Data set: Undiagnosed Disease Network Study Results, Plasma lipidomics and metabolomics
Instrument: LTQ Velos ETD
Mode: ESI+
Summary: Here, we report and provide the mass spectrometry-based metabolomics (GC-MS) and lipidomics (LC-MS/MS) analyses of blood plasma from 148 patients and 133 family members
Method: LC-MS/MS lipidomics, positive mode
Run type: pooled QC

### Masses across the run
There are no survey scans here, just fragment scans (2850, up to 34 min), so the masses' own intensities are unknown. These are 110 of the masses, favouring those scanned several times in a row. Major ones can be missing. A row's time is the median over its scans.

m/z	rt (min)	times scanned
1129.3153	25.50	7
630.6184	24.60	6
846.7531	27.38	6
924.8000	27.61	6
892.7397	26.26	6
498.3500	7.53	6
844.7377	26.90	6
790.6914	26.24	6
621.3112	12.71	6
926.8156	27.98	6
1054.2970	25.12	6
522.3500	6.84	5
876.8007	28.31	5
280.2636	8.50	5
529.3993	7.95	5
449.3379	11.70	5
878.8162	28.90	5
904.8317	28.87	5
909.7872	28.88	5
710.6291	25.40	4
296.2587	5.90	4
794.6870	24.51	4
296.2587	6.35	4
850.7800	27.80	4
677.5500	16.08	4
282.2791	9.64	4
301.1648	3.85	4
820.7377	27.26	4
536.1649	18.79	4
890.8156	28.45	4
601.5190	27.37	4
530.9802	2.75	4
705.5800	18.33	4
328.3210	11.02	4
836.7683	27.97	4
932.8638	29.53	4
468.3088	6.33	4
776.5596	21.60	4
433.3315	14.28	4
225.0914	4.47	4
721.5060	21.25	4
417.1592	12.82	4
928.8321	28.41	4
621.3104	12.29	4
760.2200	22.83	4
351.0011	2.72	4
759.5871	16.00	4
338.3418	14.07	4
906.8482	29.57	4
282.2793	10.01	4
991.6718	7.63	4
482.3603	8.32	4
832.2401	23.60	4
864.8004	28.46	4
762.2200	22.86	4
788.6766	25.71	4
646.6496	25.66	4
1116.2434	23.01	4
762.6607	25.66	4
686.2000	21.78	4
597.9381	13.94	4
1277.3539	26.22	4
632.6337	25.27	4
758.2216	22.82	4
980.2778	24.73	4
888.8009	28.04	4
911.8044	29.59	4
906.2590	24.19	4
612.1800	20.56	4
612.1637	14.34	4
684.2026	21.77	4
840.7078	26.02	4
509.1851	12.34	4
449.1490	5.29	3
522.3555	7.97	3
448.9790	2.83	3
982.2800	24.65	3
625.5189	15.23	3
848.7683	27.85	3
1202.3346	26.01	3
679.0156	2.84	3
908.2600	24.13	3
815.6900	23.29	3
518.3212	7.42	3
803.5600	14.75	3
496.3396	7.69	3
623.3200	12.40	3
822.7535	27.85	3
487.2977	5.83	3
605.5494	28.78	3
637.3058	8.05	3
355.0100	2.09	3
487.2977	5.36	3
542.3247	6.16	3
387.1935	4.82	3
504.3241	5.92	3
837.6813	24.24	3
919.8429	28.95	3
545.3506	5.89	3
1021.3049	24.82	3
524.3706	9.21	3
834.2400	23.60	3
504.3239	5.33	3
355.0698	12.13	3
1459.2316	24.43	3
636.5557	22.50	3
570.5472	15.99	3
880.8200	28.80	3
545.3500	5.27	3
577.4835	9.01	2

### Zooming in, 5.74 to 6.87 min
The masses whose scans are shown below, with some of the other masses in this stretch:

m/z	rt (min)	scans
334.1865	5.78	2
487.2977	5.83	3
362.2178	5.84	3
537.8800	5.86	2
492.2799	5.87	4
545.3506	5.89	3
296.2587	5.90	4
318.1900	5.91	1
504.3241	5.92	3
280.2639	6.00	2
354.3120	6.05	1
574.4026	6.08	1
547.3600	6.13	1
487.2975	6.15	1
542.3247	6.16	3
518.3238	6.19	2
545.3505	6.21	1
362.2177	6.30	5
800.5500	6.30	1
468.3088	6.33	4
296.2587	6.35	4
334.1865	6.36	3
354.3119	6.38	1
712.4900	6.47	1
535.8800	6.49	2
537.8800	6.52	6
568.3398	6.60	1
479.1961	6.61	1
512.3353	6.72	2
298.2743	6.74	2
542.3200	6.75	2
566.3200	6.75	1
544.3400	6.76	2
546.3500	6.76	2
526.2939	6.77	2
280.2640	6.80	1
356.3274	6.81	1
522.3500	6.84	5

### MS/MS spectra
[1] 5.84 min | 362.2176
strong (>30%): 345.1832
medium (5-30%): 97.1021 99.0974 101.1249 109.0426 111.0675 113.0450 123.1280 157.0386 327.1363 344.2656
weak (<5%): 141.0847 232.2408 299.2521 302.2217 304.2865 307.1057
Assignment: Ion formula probably C17H32NO7+. This scan alone may not settle the call.

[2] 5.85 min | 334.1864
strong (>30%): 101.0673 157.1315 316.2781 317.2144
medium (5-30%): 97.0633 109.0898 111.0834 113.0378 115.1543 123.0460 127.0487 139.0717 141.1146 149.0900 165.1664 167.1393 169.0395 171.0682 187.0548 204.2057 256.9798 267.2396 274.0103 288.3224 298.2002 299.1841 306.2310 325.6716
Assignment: Ion formula probably C15H28NO7+. This scan alone may not settle the call.

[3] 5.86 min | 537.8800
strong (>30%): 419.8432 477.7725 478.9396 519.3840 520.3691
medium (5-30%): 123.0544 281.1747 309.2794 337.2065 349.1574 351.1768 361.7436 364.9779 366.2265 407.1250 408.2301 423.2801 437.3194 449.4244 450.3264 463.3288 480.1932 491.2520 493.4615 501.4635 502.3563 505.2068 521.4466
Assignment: Reads as inorganic or metal-containing ion. This scan alone may not settle the call.

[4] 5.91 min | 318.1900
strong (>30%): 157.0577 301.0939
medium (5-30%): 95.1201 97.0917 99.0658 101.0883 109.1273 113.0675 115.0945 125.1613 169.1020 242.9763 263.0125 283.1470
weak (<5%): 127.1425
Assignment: Ion formula probably C15H28NO6+. This scan alone may not settle the call.

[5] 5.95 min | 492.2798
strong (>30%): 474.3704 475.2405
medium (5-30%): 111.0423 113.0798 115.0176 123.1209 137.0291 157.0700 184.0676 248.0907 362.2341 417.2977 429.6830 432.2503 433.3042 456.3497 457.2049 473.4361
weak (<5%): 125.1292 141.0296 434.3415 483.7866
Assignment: Ion formula C23H42NO10+; adduct and structure open. This scan alone may not settle the call.

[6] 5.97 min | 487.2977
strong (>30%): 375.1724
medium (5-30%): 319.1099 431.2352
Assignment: [M+H]+ of C29H43O4P; best candidate, uncertain: CC(C)(C)c1cc2c(c(C(C)(C)C)c1)OP(=O)(O)Oc1c(cc(C(C)(C)C)cc1C(C)(C)C)C2. Likely class: Organic phosphoric acids and derivatives.
Structure candidates for C29H43O4P [M+H]+, most likely first:
- CC(C)(C)c1cc2c(c(C(C)(C)C)c1)OP(=O)(O)Oc1c(cc(C(C)(C)C)cc1C(C)(C)C)C2: 0.54
- CC(C)(C)c1ccc2c(C(C)(C)C)c1Cc1c(C(C)(C)C)ccc(c1C(C)(C)C)OP(=O)(O)O2: 0.04
- COP1(=O)Oc2c(cc(C(C)(C)C)cc2C(C)(C)C)-c2cc(C(C)(C)C)cc(C(C)(C)C)c2O1: 0.04
- CC(C)(C)c1cc2c(c(C(C)(C)C)c1)Cc1c(cc(C(C)(C)C)cc1C(C)(C)C)OP(=O)(O)O2: 0.04
- something else: 0.34
Annotated peaks:
- m/z 319.1099 C17H20O4P+
- m/z 375.1724 C21H28O4P+
- m/z 431.2352 C25H36O4P+ (loss of C4H8)

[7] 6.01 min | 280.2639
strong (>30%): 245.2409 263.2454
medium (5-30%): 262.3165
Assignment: Ion formula C18H34NO+; adduct and structure open. This scan alone may not settle the call. Much of the strong signal is not assigned to this ion.

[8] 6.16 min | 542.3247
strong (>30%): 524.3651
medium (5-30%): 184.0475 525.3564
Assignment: Ion formula C28H49NO7P+; adduct and structure open. This scan alone may not settle the call. Much of the strong signal is not assigned to this ion.

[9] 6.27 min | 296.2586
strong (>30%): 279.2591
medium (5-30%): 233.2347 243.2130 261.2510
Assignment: Ion formula C18H34NO2+; adduct and structure open. This scan alone may not settle the call. Much of the strong signal is not assigned to this ion.

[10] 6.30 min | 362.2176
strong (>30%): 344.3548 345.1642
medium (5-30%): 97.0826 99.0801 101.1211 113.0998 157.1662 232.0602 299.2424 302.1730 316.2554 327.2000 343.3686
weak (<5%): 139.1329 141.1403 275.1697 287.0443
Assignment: Ion formula C17H32NO7+; adduct and structure open. This scan alone may not settle the call.

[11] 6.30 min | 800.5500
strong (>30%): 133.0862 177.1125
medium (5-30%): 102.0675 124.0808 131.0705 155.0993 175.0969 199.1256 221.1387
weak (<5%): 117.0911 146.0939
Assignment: By mass alone: 133.0862 C6H13O3+, 131.0705 C6H11O3+. Commonly read as 133.0862 (polyethylene glycol unit), though other structures fit. Formula: undetermined. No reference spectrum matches.

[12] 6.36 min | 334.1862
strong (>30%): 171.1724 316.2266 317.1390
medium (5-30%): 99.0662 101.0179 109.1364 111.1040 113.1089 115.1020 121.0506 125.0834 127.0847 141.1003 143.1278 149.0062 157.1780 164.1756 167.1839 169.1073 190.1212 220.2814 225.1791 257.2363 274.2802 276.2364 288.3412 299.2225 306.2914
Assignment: Ion formula C15H28NO7+; adduct and structure open. This scan alone may not settle the call.

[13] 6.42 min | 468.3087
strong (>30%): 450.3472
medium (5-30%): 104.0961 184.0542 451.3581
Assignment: Ion formula C22H47NO7P+; adduct and structure open. This scan alone may not settle the call. Much of the strong signal is not assigned to this ion.

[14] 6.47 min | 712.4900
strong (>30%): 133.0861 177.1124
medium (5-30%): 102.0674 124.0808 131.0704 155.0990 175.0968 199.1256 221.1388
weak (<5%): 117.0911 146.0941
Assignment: By mass alone: 133.0861 C6H13O3+, 131.0704 C6H11O3+. Commonly read as 133.0861 (polyethylene glycol unit), though other structures fit. Formula: undetermined. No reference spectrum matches.

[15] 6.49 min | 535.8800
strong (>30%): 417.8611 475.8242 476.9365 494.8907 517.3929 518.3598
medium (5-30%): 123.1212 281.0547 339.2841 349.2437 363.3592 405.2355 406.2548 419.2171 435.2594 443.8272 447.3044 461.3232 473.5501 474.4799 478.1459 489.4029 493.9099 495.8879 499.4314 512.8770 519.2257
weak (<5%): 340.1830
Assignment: Reads as inorganic or metal-containing ion. This scan alone may not settle the call.

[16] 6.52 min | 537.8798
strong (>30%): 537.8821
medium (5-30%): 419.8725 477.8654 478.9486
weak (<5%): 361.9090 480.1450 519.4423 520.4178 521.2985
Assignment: Reads as inorganic or metal-containing ion.

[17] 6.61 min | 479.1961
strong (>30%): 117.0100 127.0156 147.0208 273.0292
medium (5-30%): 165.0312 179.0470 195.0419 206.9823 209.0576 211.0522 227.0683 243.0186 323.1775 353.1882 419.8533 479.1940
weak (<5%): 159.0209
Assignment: C21H37O8P2+; most likely C21H36O8P2 as [M+H]+. No structure assigned.
Structure candidates for C21H36O8P2 [M+H]+, most likely first:
- COP(=O)(OC)OCC1(CO)COP(Oc2ccc(C(C)(C)C)cc2C(C)(C)C)OC1 (in silico): 0.13
- something else: 0.87
Annotated peaks:
- m/z 127.0156 C2H8O4P+
- m/z 147.0208 C5H8O3P+
- m/z 159.0209 C6H8O3P+
- m/z 165.0312 C5H10O4P+
- m/z 179.0470 C6H12O4P+
- m/z 195.0419 C6H12O5P+
- m/z 206.9823 C2H9O7P2+
- m/z 209.0576 C7H14O5P+
- m/z 211.0522 C10H12O3P+
- m/z 243.0186 C6H13O6P2+
- m/z 273.0292 C7H15O7P2+
- m/z 323.1775 C18H28O3P+
- m/z 353.1882 C19H30O4P+
- m/z 479.1940 C21H37O8P2+ (precursor)

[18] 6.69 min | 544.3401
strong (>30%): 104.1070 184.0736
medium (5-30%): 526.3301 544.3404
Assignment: LPC 20:4, C28H50NO7P, [M+H]+; lysophosphatidylcholine by its class-specific fragments. Double-bond position and branching are not determined.
Annotated peaks:
- m/z 104.1070 C5H14NO+
- m/z 184.0736 C5H15NO4P+
- m/z 526.3301 C28H49NO6P+ (loss of H2O)
- m/z 544.3404 C28H51NO7P+ (precursor)

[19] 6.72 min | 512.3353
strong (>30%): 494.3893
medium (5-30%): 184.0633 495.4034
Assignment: Ion formula C24H51NO8P+; adduct and structure open. This scan alone may not settle the call. Much of the strong signal is not assigned to this ion.

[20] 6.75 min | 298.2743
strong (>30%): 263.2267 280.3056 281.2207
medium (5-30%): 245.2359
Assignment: Ion formula C18H36NO2+; adduct and structure open. This scan alone may not settle the call. Much of the strong signal is not assigned to this ion.

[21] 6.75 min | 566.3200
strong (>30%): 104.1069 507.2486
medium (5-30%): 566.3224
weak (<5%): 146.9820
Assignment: Elutes with scan 18, and together they fit one molecule, C28H50NO7P, as [M+H]+ there and [M+Na]+ here. Probably LPC 20:4, C28H50NO7P, as [M+Na]+.
Annotated peaks:
- m/z 104.1069 C5H14NO+
- m/z 146.9820 C2H5NaO4P+
- m/z 507.2486 C25H41NaO7P+ (loss of C3H9N)
- m/z 566.3224 C28H50NNaO7P+ (precursor)

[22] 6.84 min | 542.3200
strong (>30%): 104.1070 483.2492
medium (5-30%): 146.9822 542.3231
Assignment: C26H50NNaO7P+; most likely C26H50NO7P as [M+Na]+. No structure assigned. Likely class: Glycerophospholipids.
Annotated peaks:
- m/z 104.1070 C5H14NO+
- m/z 146.9822 C2H5NaO4P+
- m/z 483.2492 C23H41NaO7P+ (loss of C3H9N)
- m/z 542.3231 C26H50NNaO7P+ (precursor)

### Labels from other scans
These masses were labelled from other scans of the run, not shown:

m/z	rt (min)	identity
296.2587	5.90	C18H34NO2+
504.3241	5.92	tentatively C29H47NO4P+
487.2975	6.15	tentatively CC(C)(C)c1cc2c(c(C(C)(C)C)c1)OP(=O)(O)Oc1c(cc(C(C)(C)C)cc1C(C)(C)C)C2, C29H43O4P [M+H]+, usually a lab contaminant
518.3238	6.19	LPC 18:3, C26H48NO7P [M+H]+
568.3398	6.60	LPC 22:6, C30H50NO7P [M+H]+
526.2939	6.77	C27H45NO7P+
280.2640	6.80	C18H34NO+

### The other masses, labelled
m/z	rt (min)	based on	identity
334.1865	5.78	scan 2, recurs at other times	tentatively C15H28NO7+ (perhaps background, or a peak's tail)
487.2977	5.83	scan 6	tentatively CC(C)(C)c1cc2c(c(C(C)(C)C)c1)OP(=O)(O)Oc1c(cc(C(C)(C)C)cc1C(C)(C)C)C2, C29H43O4P [M+H]+, usually a lab contaminant
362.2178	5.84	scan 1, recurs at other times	tentatively C17H32NO7+ (perhaps background, or a peak's tail)
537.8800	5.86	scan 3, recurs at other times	probably an inorganic or metal-containing ion (perhaps background, or a peak's tail)
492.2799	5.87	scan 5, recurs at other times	probably C23H42NO10+ (perhaps background, or a peak's tail)
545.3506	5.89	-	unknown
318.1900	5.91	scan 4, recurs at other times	tentatively C15H28NO6+ (perhaps background, or a peak's tail)
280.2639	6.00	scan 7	probably C18H34NO+ (the spectrum may be mixed)
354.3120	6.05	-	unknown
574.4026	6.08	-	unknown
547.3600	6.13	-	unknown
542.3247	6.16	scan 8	probably C28H49NO7P+ (the spectrum may be mixed)
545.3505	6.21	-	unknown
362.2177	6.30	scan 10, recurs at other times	probably C17H32NO7+ (perhaps background, or a peak's tail)
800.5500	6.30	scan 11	unknown
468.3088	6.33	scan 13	probably C22H47NO7P+ (the spectrum may be mixed)
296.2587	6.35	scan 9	probably C18H34NO2+ (the spectrum may be mixed)
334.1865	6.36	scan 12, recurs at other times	probably C15H28NO7+ (perhaps background, or a peak's tail)
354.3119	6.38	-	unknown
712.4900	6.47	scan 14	unknown
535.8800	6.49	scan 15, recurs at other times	probably an inorganic or metal-containing ion (perhaps background, or a peak's tail)
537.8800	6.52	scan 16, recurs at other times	probably an inorganic or metal-containing ion (perhaps background, or a peak's tail)
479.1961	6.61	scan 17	probably C21H36O8P2 [M+H]+
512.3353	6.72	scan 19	probably C24H51NO8P+ (the spectrum may be mixed)
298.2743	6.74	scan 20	probably C18H36NO2+ (the spectrum may be mixed)
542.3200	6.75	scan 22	probably C26H50NO7P [M+Na]+
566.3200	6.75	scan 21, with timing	probably [M+Na]+ of the molecule that gives 544.3400 (LPC 20:4)
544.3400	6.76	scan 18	LPC 20:4, C28H50NO7P [M+H]+
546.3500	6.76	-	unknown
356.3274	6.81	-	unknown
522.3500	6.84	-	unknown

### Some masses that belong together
- At 6.76 min, 2 masses probably come from one molecule, LPC 20:4 (C28H50NO7P): 544.3400 [M+H]+ and 566.3200 [M+Na]+.